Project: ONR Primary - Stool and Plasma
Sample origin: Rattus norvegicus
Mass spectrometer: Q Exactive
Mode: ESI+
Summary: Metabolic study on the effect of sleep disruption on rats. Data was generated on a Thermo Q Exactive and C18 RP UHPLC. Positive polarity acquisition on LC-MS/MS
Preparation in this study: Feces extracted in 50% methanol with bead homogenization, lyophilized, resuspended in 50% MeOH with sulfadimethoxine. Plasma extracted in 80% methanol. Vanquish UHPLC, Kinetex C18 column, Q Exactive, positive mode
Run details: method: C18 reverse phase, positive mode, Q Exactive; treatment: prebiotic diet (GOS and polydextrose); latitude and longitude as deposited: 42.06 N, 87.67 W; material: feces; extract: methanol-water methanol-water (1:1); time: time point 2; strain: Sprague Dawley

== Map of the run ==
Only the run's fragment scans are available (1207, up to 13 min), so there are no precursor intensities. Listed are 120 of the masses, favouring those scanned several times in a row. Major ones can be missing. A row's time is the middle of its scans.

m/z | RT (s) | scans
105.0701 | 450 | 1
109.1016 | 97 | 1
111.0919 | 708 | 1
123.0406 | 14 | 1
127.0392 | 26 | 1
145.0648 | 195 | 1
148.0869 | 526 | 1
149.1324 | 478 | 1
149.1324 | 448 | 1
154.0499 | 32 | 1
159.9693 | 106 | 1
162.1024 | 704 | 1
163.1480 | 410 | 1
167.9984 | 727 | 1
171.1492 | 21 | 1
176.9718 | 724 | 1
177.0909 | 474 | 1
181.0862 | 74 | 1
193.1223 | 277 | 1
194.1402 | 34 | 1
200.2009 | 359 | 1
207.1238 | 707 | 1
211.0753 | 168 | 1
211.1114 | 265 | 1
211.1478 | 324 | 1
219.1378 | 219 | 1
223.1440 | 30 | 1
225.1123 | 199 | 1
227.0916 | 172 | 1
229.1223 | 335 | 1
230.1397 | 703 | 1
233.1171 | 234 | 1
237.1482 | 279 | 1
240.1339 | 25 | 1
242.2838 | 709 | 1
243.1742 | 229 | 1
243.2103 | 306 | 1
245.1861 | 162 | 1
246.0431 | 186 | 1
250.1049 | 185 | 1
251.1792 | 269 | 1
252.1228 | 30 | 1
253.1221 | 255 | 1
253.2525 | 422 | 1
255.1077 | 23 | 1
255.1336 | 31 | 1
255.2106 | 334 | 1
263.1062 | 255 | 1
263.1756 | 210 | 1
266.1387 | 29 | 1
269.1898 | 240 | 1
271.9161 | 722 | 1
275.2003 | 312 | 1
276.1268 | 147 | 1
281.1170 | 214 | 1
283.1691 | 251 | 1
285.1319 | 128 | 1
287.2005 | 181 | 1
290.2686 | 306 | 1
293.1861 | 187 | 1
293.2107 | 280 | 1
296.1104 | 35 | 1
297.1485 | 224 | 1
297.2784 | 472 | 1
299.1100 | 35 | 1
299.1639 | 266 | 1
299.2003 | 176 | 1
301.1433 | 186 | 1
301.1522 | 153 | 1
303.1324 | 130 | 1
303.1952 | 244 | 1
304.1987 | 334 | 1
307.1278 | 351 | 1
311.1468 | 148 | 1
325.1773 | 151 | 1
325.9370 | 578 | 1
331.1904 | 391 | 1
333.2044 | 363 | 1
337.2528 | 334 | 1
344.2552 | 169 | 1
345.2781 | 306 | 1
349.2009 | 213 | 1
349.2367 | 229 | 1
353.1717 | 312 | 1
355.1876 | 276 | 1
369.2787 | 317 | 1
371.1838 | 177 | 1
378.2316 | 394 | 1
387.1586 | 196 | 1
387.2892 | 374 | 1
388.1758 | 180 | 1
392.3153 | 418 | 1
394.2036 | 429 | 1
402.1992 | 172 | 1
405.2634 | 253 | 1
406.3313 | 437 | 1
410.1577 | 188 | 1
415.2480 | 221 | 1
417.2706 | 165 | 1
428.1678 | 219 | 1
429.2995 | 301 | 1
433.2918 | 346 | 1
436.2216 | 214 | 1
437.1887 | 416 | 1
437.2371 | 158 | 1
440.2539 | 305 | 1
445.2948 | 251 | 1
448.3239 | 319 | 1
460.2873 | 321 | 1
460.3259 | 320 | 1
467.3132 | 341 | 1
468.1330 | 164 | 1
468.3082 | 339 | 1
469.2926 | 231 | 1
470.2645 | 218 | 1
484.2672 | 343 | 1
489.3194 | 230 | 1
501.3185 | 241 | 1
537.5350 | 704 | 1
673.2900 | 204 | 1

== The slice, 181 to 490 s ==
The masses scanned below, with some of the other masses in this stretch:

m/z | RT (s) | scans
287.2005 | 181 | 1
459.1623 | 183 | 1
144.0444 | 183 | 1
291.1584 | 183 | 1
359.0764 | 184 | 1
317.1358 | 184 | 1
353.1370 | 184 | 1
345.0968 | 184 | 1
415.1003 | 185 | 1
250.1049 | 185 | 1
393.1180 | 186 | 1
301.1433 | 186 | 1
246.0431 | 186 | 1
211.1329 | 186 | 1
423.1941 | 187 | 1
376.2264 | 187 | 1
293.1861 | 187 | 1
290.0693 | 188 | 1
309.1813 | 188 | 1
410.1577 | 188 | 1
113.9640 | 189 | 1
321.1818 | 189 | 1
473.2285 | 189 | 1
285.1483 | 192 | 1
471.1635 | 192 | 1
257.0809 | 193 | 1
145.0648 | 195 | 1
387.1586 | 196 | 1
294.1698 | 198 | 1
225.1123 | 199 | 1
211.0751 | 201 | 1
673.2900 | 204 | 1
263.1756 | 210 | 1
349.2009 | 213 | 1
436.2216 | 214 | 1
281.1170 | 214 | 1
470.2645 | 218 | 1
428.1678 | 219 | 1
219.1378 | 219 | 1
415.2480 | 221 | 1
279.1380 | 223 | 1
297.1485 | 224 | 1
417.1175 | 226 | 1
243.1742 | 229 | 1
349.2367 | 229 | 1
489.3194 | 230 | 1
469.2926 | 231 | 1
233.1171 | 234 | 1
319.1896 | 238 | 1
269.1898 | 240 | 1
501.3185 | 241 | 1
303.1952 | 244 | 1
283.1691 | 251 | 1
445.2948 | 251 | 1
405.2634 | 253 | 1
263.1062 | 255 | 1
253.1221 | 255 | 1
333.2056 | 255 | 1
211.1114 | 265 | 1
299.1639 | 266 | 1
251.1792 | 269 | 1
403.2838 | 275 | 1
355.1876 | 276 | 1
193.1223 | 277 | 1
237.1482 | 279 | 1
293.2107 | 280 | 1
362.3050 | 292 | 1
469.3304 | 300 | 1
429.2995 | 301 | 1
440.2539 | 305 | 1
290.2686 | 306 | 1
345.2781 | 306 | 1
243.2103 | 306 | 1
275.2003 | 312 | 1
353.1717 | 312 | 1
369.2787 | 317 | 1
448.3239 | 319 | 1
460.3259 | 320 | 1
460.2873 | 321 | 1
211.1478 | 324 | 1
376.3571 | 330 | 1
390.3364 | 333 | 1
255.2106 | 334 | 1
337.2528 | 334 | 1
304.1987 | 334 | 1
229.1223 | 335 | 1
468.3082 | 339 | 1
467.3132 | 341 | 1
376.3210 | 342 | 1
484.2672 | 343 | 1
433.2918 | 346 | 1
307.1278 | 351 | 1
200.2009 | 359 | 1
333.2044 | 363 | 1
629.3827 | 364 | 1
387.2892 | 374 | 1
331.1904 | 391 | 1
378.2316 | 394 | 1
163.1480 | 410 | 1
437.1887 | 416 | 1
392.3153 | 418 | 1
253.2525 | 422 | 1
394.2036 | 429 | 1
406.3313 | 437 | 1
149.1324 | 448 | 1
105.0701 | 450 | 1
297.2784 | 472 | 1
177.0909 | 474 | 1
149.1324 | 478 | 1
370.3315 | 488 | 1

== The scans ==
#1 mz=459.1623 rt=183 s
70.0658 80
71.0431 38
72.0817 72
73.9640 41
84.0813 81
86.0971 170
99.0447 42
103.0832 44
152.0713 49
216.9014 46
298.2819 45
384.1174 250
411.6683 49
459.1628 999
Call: Fragments with one fitting formula: 152.0713 C8H10NO2+, 99.0447 C5H7O2+, 86.0971 C5H12N+, 84.0813 C5H10N+, 70.0658 C4H8N+. Commonly read as 86.0971 (leucine or isoleucine immonium), 84.0813 (lysine or pipecolate immonium), 70.0658 (proline immonium), though other structures fit.

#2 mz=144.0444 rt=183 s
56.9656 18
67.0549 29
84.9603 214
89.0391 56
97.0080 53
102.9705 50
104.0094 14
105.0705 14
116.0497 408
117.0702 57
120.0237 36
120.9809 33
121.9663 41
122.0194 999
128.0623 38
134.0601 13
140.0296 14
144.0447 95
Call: Ion formula probably C9H6NO+. A better scan would help confirm this. Much of the strong signal is not assigned to this ion.

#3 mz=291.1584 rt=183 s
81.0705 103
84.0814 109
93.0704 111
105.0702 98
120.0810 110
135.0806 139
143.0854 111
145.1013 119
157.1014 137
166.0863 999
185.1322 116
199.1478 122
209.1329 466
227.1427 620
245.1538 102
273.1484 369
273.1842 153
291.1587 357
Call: Neutral losses: H2O to 273.1484, CH2O2 to 245.1538, CH2O2 + H2O to 227.1427, C6H10O4 to 145.1013. Fragments with one fitting formula: 157.1014 C12H13+, 145.1013 C11H13+, 143.0854 C11H11+, 135.0806 C9H11O+, 120.0810 C8H10N+, 105.0702 C8H9+, 93.0704 C7H9+, 84.0814 C5H10N+, 81.0705 C6H9+.

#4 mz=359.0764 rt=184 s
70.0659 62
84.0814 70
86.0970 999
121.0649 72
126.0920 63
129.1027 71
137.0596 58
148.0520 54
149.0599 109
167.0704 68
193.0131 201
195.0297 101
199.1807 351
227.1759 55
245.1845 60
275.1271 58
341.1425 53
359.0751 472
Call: Fragments with one fitting formula: 129.1027 C6H13N2O+, 126.0920 C7H12NO+, 121.0649 C8H9O+, 86.0970 C5H12N+, 84.0814 C5H10N+. Commonly read as 86.0970 (leucine or isoleucine immonium), though other structures fit.

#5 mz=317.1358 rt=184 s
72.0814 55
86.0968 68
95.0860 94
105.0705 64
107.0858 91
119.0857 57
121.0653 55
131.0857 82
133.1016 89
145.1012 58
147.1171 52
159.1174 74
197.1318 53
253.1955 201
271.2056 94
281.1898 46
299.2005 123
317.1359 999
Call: Fragments with one fitting formula: 159.1174 C12H15+, 147.1171 C11H15+, 145.1012 C11H13+, 133.1016 C10H13+, 131.0857 C10H11+, 121.0653 C8H9O+, 119.0857 C9H11+, 107.0858 C8H11+, 105.0705 C8H9+, 95.0860 C7H11+, 86.0968 C5H12N+, 72.0814 C4H10N+. Commonly read as 86.0968 (leucine or isoleucine immonium), though other structures fit.

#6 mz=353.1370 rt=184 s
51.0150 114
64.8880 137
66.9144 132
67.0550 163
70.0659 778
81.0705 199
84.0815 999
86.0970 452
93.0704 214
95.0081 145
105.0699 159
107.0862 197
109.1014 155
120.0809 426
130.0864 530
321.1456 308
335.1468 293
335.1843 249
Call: Fragments with one fitting formula: 130.0864 C6H12NO2+, 120.0809 C8H10N+, 109.1014 C8H13+, 107.0862 C8H11+, 105.0699 C8H9+, 93.0704 C7H9+, 86.0970 C5H12N+, 84.0815 C5H10N+, 81.0705 C6H9+, 70.0659 C4H8N+. Commonly read as 120.0809 (phenylalanine immonium), 86.0970 (leucine or isoleucine immonium), 84.0815 (lysine or pipecolate immonium), though other structures fit. Ranked ion formulas (unconfirmed): C13H25N2O7S+, score 0.19.

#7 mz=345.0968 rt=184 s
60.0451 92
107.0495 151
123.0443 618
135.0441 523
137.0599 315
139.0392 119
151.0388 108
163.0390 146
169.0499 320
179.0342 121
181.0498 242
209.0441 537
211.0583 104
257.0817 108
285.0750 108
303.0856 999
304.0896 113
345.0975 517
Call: Composition C18H17O7+; not identified further.
Assigned peaks:
- 345.0975 precursor
- 257.0817 C15H13O4+
- 209.0441 C10H9O5+
- 181.0498 C9H9O4+
- 179.0342 C9H7O4+
- 169.0499 C8H9O4+
- 163.0390 C9H7O3+
- 151.0388 C8H7O3+
- 139.0392 C7H7O3+
- 137.0599 C8H9O2+
- 135.0441 C8H7O2+
- 123.0443 C7H7O2+
- 107.0495 C7H7O+

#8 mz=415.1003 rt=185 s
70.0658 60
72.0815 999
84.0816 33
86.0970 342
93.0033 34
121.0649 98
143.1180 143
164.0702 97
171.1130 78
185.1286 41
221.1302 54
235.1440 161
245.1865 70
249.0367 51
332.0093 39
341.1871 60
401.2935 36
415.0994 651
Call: Fragments with one fitting formula: 171.1130 C8H15N2O2+, 143.1180 C7H15N2O+, 121.0649 C8H9O+, 86.0970 C5H12N+, 72.0815 C4H10N+, 70.0658 C4H8N+. Commonly read as 86.0970 (leucine or isoleucine immonium), though other structures fit.

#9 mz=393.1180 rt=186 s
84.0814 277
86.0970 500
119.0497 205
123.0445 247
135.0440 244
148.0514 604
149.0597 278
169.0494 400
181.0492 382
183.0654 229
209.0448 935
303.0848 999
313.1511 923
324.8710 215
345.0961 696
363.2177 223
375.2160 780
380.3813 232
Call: Fragments with one fitting formula: 123.0445 C7H7O2+, 86.0970 C5H12N+, 84.0814 C5H10N+. Commonly read as 86.0970 (leucine or isoleucine immonium), 84.0814 (lysine or pipecolate immonium), though other structures fit.

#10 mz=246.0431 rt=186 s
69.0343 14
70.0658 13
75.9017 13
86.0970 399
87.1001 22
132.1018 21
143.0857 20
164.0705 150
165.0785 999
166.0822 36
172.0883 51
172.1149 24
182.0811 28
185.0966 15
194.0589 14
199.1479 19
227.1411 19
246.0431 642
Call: Ranked ion formulas (unconfirmed): C9H12NO5S+, score 0.77. The first would be C9H11NO5S as [M+H]+.

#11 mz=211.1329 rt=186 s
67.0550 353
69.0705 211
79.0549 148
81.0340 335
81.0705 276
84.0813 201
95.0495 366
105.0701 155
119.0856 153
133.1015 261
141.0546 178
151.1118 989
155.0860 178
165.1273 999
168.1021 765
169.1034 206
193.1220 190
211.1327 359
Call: Neutral losses: H2O to 193.1220, CH2O2 to 165.1273, C2H4O2 to 151.1118. Fragments with one fitting formula: 165.1273 C11H17O+, 151.1118 C10H15O+, 141.0546 C7H9O3+, 133.1015 C10H13+, 119.0856 C9H11+, 105.0701 C8H9+, 95.0495 C6H7O+, 81.0705 C6H9+, 81.0340 C5H5O+, 79.0549 C6H7+, 69.0705 C5H9+.

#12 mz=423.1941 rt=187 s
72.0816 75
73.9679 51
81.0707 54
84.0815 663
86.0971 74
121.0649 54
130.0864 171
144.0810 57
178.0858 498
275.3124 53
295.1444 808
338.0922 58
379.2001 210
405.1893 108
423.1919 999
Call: Ranked ion formulas (unconfirmed): C24H28ClN4O+, score 0.55. The first would be C24H27ClN4O as [M+H]+. If C24H28ClN4O+: assigned ions: 144.0810 C10H10N+, 121.0649 C8H9O+, 86.0971 C5H12N+, 84.0815 C5H10N+, 81.0707 C6H9+, 72.0816 C4H10N+.

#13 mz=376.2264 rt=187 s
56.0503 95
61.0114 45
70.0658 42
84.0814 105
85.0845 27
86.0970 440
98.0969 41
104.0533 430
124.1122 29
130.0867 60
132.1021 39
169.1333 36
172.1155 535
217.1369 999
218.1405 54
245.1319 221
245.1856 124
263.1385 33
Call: C17H34N3O4S+; most likely C17H33N3O4S as [M+H]+. No structure assigned. Likely class: Carboxylic acids and derivatives. A better scan would help confirm this.
Assigned peaks:
- 245.1856 C12H25N2O3+
- 245.1319 C11H21N2O2S+
- 217.1369 C10H21N2OS+
- 172.1155 C9H18NS+
- 130.0867 C6H12NO2+
- 104.0533 C4H10NS+
- 98.0969 C6H12N+
- 86.0970 C5H12N+
- 84.0814 C5H10N+
- 70.0658 C4H8N+
- 61.0114 C2H5S+
- 56.0503 C3H6N+

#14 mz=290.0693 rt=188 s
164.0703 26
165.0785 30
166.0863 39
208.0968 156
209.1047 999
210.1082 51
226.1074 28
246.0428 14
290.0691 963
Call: Ranked ion formulas (unconfirmed): C11H16NO6S+, score 0.85. The first would be C11H15NO6S as [M+H]+.

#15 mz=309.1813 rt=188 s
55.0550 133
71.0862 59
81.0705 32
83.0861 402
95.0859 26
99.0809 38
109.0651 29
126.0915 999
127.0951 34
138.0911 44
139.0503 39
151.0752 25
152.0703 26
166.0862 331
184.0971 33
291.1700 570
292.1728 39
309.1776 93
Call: Ion formula probably C19H26NaO2+. Another ion of the same compound would help confirm this. Much of the strong signal is not assigned to this ion.

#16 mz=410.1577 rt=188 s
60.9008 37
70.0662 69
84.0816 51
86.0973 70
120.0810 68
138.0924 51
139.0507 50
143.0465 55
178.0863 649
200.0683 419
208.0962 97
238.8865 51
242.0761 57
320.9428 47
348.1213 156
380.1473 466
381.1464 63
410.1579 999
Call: Neutral losses: CH2O to 380.1473. Fragments with one fitting formula: 139.0507 C6H7N2O2+, 120.0810 C8H10N+.

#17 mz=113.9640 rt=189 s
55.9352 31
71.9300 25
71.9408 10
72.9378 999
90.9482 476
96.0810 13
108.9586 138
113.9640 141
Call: Probably not a sample metabolite as such: iron adduct ion, FeC2H4NO+.

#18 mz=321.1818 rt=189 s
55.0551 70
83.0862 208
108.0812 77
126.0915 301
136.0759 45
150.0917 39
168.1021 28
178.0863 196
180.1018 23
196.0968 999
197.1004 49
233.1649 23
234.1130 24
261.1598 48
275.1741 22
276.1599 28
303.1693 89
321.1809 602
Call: Ion formula probably C17H25N2O4+.
Assigned peaks:
- 321.1809 precursor
- 261.1598 C15H21N2O2+
- 196.0968 C10H14NO3+
- 178.0863 C10H12NO2+
- 136.0759 C8H10NO+
- 126.0915 C7H12NO+
- 108.0812 C7H10N+
- 83.0862 C6H11+
- 55.0551 C4H7+

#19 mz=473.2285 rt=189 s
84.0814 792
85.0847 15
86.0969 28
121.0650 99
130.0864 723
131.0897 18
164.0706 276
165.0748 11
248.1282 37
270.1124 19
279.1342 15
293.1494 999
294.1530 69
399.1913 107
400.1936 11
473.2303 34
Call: Fragments with one fitting formula: 130.0864 C6H12NO2+, 121.0650 C8H9O+, 84.0814 C5H10N+. Commonly read as 84.0814 (lysine or pipecolate immonium), though other structures fit. Ranked ion formulas (unconfirmed): C25H33N2O7+, score 0.39.

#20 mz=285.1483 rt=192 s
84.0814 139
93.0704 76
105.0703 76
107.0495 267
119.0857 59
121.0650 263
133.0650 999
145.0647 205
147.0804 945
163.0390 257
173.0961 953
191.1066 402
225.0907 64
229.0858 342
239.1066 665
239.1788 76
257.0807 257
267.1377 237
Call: Precursor ion composition C18H21O3+; no structure assigned.
Assigned peaks:
- 267.1377 C18H19O2+
- 239.1066 C16H15O2+
- 229.0858 C14H13O3+
- 225.0907 C15H13O2+
- 191.1066 C12H15O2+
- 173.0961 C12H13O+
- 163.0390 C9H7O3+
- 147.0804 C10H11O+
- 145.0647 C10H9O+
- 133.0650 C9H9O+
- 121.0650 C8H9O+
- 119.0857 C9H11+
- 107.0495 C7H7O+
- 105.0703 C8H9+
- 93.0704 C7H9+

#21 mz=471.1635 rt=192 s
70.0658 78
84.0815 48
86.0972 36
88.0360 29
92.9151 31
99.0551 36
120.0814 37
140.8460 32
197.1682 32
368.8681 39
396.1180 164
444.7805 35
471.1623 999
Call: Fragments with one fitting formula: 120.0814 C8H10N+, 99.0551 C4H7N2O+, 86.0972 C5H12N+, 84.0815 C5H10N+, 70.0658 C4H8N+. Commonly read as 120.0814 (phenylalanine immonium), 86.0972 (leucine or isoleucine immonium), 84.0815 (lysine or pipecolate immonium), though other structures fit.

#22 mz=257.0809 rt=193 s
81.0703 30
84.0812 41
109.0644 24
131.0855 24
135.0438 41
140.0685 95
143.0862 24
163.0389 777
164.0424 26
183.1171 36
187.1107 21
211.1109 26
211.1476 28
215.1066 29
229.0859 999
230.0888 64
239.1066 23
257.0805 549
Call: C15H13O4+; most likely C15H12O4 as [M+H]+. No structure assigned.
Assigned peaks:
- 257.0805 precursor
- 229.0859 C14H13O3+
- 163.0389 C9H7O3+
- 135.0438 C8H7O2+

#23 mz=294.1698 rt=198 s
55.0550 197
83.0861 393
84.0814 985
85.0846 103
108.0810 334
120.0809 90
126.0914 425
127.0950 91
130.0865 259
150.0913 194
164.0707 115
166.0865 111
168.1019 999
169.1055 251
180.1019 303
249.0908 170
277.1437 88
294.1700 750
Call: Composition C16H24NO4+; not identified further.
Assigned peaks:
- 294.1700 precursor
- 277.1437 C16H21O4+
- 180.1019 C10H14NO2+
- 168.1019 C9H14NO2+
- 166.0865 C9H12NO2+
- 164.0707 C9H10NO2+
- 150.0913 C9H12NO+
- 130.0865 C6H12NO2+
- 126.0914 C7H12NO+
- 120.0809 C8H10N+
- 108.0810 C7H10N+
- 84.0814 C5H10N+
- 83.0861 C6H11+
- 55.0550 C4H7+

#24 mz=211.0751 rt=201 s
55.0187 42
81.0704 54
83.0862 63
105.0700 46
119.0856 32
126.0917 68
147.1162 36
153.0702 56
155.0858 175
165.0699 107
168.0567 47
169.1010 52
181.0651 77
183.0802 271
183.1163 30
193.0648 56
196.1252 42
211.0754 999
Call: Composition C14H11O2+; not identified further.
Assigned peaks:
- 211.0754 precursor
- 193.0648 C14H9O+
- 183.0802 C13H11O+
- 181.0651 C13H9O+
- 168.0567 C12H8O+•
- 165.0699 C13H9+
- 155.0858 C12H11+
- 153.0702 C12H9+
- 55.0187 C3H3O+

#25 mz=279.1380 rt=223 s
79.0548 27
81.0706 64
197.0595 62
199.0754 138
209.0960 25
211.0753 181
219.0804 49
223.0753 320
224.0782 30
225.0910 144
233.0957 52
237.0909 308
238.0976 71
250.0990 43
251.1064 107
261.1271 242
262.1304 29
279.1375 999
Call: Composition C19H19O2+; not identified further.
Assigned peaks:
- 279.1375 precursor
- 261.1271 C19H17O+
- 251.1064 C17H15O2+
- 250.0990 C17H14O2+•
- 237.0909 C16H13O2+
- 233.0957 C17H13O+
- 225.0910 C15H13O2+
- 223.0753 C15H11O2+
- 219.0804 C16H11O+
- 211.0753 C14H11O2+
- 209.0960 C15H13O+
- 199.0754 C13H11O2+
- 197.0595 C13H9O2+
- 81.0706 C6H9+
- 79.0548 C6H7+

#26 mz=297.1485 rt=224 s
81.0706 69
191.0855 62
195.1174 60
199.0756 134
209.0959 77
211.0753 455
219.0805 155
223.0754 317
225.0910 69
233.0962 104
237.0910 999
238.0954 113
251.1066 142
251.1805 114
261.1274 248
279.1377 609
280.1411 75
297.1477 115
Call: Composition C19H21O3+; not identified further.
Assigned peaks:
- 297.1477 precursor
- 279.1377 C19H19O2+
- 261.1274 C19H17O+
- 251.1066 C17H15O2+
- 237.0910 C16H13O2+
- 233.0962 C17H13O+
- 225.0910 C15H13O2+
- 223.0754 C15H11O2+
- 219.0805 C16H11O+
- 211.0753 C14H11O2+
- 209.0959 C15H13O+
- 199.0756 C13H11O2+
- 195.1174 C15H15+
- 191.0855 C15H11+
- 81.0706 C6H9+

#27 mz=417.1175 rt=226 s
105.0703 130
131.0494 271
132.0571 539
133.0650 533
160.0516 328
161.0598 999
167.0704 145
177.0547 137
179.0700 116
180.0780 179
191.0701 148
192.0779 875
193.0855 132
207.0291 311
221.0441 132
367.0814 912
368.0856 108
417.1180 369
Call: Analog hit: Cleomiscosin A | COc1cc(C2Oc3c(OC)cc4ccc(=O)oc4c3OC2CO)ccc1O | [M+H]+ | delta +30.0106 | +CH2O. Likely C21H20O9, observed as [M+H]+. The scaffold is a hypothesis.
Assigned peaks:
- 417.1180 precursor
- 367.0814 C20H15O7+
- 207.0291 C10H7O5+
- 193.0855 C11H13O3+
- 192.0779 C11H12O3+•
- 191.0701 C11H11O3+
- 180.0780 C10H12O3+•
- 179.0700 C10H11O3+
- 177.0547 C10H9O3+
- 167.0704 C9H11O3+
- 161.0598 C10H9O2+
- 160.0516 C10H8O2+•
- 133.0650 C9H9O+
- 132.0571 C9H8O+•
- 131.0494 C9H7O+
- 105.0703 C8H9+

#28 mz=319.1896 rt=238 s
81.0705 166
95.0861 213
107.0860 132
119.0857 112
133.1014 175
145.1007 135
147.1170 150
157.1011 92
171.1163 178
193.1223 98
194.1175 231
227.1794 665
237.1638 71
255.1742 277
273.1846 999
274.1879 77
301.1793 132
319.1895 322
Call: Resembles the [M+H]+ spectrum of Gibberellin A12 (C=C1CC23CC1CCC2C1(C)CCCC(C)(C(=O)O)C1C3C(=O)O, m/z 333.2060); the precursor differs by -CH2. Ion C19H27O4+, neutral C19H26O4. Treat the relationship as a lead only.
Assigned peaks:
- 319.1895 precursor
- 301.1793 C19H25O3+
- 273.1846 C18H25O2+
- 255.1742 C18H23O+
- 227.1794 C17H23+
- 193.1223 C12H17O2+
- 171.1163 C13H15+
- 157.1011 C12H13+
- 147.1170 C11H15+
- 145.1007 C11H13+
- 133.1014 C10H13+
- 119.0857 C9H11+
- 107.0860 C8H11+
- 95.0861 C7H11+
- 81.0705 C6H9+

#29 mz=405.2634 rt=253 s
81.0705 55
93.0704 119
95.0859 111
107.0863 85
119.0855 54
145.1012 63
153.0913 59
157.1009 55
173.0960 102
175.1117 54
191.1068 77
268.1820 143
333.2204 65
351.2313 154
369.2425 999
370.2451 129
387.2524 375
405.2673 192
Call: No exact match. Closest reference: 3alpha,6beta,7beta,12alpha-Tetrahydroxy-5beta-cholan-24-oic Acid, CC(CCC(=O)O)C1CCC2C3C(O)C(O)C4CC(O)CCC4(C)C3CC(O)C12C ([M+H-2H2O]+ 389.2686), shifted by +15.9949 (+O). Ion formula C24H37O5+. The link is tentative.
Assigned peaks:
- 405.2673 precursor
- 387.2524 C24H35O4+
- 369.2425 C24H33O3+
- 351.2313 C24H31O2+
- 268.1820 C19H24O+•
- 191.1068 C12H15O2+
- 175.1117 C12H15O+
- 173.0960 C12H13O+
- 157.1009 C12H13+
- 145.1012 C11H13+
- 119.0855 C9H11+
- 107.0863 C8H11+
- 95.0859 C7H11+

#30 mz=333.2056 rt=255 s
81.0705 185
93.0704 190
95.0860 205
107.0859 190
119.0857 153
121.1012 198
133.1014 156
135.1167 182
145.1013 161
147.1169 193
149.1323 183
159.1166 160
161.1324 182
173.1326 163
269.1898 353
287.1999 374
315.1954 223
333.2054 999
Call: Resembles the [M+H]+ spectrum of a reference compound (C=CC1(C)CC(O)C2(CCC3C(C)(C(=O)O)CCCC3(C)C2=O)C1, m/z 335.2217); the precursor differs by -H2. Ion C20H29O4+, neutral C20H28O4. The formula is firmer than the structure.
Assigned peaks:
- 333.2054 precursor
- 315.1954 C20H27O3+
- 287.1999 C19H27O2+
- 269.1898 C19H25O+
- 173.1326 C13H17+
- 161.1324 C12H17+
- 159.1166 C12H15+
- 149.1323 C11H17+
- 147.1169 C11H15+
- 145.1013 C11H13+
- 135.1167 C10H15+
- 133.1014 C10H13+
- 121.1012 C9H13+
- 119.0857 C9H11+
- 107.0859 C8H11+

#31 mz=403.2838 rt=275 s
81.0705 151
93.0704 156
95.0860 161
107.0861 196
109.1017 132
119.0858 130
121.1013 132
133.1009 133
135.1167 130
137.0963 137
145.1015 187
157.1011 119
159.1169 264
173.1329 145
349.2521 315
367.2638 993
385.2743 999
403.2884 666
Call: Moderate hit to terpestacin, CC1=CCC2(C)C(=O)C(O)=C(C(C)CO)C2CC=C(C)C(O)CCC(C)=CCC1; C25H38O4 as [M+H]+. The formula is firmer than the structure.
Assigned peaks:
- 403.2884 precursor
- 385.2743 C25H37O3+
- 367.2638 C25H35O2+
- 349.2521 C25H33O+
- 173.1329 C13H17+
- 159.1169 C12H15+
- 157.1011 C12H13+
- 145.1015 C11H13+
- 135.1167 C10H15+
- 133.1009 C10H13+
- 121.1013 C9H13+
- 119.0858 C9H11+
- 109.1017 C8H13+
- 107.0861 C8H11+
- 95.0860 C7H11+

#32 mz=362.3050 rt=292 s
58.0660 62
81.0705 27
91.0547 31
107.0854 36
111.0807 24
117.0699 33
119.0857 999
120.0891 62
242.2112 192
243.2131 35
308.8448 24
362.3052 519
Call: Composition C23H40NO2+; not identified further.
Assigned peaks:
- 362.3052 precursor
- 242.2112 C14H28NO2+
- 119.0857 C9H11+
- 58.0660 C3H8N+

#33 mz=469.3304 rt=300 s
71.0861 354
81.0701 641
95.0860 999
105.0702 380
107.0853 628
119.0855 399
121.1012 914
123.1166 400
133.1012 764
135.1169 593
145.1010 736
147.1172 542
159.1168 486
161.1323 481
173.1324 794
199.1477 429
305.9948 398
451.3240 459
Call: C30H45O4+; most likely C30H44O4 as [M+H]+. No structure assigned. Likely class: Prenol lipids.
Assigned peaks:
- 199.1477 C15H19+
- 173.1324 C13H17+
- 161.1323 C12H17+
- 159.1168 C12H15+
- 147.1172 C11H15+
- 145.1010 C11H13+
- 135.1169 C10H15+
- 133.1012 C10H13+
- 123.1166 C9H15+
- 121.1012 C9H13+
- 119.0855 C9H11+
- 107.0853 C8H11+
- 105.0702 C8H9+
- 95.0860 C7H11+
- 81.0701 C6H9+
- 71.0861 C5H11+

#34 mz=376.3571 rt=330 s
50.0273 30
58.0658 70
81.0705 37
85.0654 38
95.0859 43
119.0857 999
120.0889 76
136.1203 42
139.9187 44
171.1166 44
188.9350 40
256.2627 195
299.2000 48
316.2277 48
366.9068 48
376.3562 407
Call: Composition C25H46NO+; not identified further. Likely class: Benzene and substituted derivatives.
Assigned peaks:
- 376.3562 precursor
- 171.1166 C13H15+
- 119.0857 C9H11+
- 95.0859 C7H11+
- 58.0658 C3H8N+
Candidates for C25H46NO [M]+, with the chance of each:
- CCc1ccc(C[N+](C)(C)CCCCCCCCCCCCCCO)cc1 (in silico): 0.12
- something else: 0.88

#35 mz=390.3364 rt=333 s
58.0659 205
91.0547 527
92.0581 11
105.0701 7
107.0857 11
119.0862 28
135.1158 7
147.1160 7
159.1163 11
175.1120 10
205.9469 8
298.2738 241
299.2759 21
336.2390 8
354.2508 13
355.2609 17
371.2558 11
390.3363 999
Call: C25H44NO2+; most likely C25H44NO2 as [M]+. No structure assigned. Likely class: Benzene and substituted derivatives.
Assigned peaks:
- 390.3363 precursor
- 298.2738 C18H36NO2+
- 119.0862 C9H11+
- 91.0547 C7H7+
- 58.0659 C3H8N+
Candidates for C25H44NO2 [M]+, with the chance of each:
- C[N+](C)(CCCCCCCCCCCCCCCC(=O)O)Cc1ccccc1 (in silico): 0.20
- COC(=O)CCCCCCCCCCCCCC[N+](C)(C)Cc1ccccc1 (in silico): 0.03
- something else: 0.77

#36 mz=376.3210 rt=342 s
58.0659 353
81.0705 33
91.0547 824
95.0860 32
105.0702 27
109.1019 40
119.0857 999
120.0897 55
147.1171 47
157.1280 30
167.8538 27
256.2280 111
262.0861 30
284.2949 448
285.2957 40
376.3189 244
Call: C24H42NO2+; most likely C24H42NO2 as [M]+. No structure assigned.
Assigned peaks:
- 376.3189 precursor
- 284.2949 C18H38NO+
- 256.2280 C15H30NO2+
- 147.1171 C11H15+
- 119.0857 C9H11+
- 91.0547 C7H7+
- 58.0659 C3H8N+
Candidates for C24H42NO2 [M]+, with the chance of each:
- CCc1ccc(C[N+](C)(C)CCCCCCCCCCCCC(=O)O)cc1 (in silico): 0.13
- something else: 0.87

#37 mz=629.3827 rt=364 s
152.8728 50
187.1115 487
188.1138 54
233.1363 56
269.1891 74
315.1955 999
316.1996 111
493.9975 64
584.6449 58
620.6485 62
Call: Composition C40H53O6+; not identified further. Likely class: Prenol lipids.
Assigned peaks:
- 315.1955 C20H27O3+
- 187.1115 C13H15O+

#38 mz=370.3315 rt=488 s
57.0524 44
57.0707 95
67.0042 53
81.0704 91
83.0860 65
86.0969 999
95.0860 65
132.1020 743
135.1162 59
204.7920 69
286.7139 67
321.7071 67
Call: C22H44NO3+; most likely C22H43NO3 as [M+H]+. No structure assigned.
Assigned peaks:
- 135.1162 C10H15+
- 132.1020 C6H14NO2+
- 95.0860 C7H11+
- 86.0969 C5H12N+
- 83.0860 C6H11+
- 81.0704 C6H9+
- 57.0707 C4H9+

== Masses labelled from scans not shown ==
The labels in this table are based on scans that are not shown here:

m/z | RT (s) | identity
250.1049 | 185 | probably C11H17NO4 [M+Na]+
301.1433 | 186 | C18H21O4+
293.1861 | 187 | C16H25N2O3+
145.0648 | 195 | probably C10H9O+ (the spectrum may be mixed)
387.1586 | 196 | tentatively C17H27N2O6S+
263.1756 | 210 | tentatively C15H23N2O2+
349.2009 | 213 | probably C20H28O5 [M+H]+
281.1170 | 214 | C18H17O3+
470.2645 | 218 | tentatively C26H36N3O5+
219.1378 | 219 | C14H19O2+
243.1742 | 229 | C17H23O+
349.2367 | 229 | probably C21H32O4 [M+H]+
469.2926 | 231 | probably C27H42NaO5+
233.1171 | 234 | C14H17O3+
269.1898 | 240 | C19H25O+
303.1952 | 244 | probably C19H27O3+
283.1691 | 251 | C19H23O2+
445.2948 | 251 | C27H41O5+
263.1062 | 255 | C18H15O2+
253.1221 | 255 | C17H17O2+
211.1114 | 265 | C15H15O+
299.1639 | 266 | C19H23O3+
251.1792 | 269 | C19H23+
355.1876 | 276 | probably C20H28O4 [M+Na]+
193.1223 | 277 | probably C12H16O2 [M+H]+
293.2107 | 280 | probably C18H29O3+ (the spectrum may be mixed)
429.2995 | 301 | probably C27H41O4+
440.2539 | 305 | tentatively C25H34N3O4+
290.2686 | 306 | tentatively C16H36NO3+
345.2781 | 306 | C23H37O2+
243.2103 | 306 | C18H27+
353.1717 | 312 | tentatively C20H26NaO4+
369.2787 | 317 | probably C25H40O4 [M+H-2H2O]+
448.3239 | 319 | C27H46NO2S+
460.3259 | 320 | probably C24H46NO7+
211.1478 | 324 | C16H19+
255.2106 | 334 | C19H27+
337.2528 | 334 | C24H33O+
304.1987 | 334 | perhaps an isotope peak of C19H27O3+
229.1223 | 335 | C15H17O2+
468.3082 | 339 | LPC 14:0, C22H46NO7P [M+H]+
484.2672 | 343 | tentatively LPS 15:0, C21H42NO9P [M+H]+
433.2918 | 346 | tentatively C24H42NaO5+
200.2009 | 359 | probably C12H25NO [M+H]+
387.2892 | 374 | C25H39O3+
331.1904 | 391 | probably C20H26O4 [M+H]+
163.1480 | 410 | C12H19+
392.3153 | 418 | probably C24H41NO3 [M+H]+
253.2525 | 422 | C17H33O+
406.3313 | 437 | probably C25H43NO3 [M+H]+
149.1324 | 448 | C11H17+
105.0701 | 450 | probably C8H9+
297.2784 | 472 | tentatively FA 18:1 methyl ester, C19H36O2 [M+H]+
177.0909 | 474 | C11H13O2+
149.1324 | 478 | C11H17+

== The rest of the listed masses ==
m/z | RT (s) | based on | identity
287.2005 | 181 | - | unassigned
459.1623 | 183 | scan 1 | unassigned
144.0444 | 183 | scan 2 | tentatively C9H6NO+ (the spectrum may be mixed)
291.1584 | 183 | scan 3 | unassigned
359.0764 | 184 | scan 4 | unassigned
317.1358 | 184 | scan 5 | unassigned
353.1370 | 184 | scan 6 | unassigned
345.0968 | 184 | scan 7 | C18H17O7+
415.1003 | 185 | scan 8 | unassigned
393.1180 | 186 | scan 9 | unassigned
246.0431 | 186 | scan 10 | unassigned
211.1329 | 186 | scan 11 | unassigned
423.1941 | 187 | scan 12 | unassigned
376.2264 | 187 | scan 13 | probably C17H33N3O4S [M+H]+
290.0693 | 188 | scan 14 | unassigned
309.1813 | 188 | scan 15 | tentatively C19H26NaO2+ (the spectrum may be mixed)
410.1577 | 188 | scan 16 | unassigned
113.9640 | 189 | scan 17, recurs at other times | probably an iron adduct ion (perhaps background, or a peak's tail)
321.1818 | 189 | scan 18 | tentatively C17H25N2O4+
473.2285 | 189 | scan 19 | unassigned
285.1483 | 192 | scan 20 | C18H21O3+
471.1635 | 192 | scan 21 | unassigned
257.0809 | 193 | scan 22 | probably C15H12O4 [M+H]+
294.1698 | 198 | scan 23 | C16H24NO4+
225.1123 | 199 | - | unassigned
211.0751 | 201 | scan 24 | C14H11O2+
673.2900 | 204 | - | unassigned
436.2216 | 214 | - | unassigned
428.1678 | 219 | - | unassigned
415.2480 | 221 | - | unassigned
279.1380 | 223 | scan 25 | C19H19O2+
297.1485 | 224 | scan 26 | C19H21O3+
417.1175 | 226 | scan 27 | probably C21H20O9 [M+H]+
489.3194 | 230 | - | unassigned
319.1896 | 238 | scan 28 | probably C19H26O4 [M+H]+
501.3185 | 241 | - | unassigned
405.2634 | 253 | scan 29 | C24H37O5+
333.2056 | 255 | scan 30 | probably C20H28O4 [M+H]+
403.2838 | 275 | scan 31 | tentatively terpestacin or an isomer, C25H38O4 [M+H]+
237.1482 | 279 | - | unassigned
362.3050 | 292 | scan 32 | C23H40NO2+
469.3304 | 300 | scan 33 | probably C30H44O4 [M+H]+
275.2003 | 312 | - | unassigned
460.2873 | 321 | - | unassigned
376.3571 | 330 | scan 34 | C25H46NO+
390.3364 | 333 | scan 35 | probably C25H44NO2 [M]+
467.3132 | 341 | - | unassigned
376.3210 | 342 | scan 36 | probably C24H42NO2 [M]+
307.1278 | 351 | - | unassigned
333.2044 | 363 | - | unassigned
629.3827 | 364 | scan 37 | C40H53O6+
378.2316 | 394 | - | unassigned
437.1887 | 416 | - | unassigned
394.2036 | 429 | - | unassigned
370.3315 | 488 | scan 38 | probably C22H43NO3 [M+H]+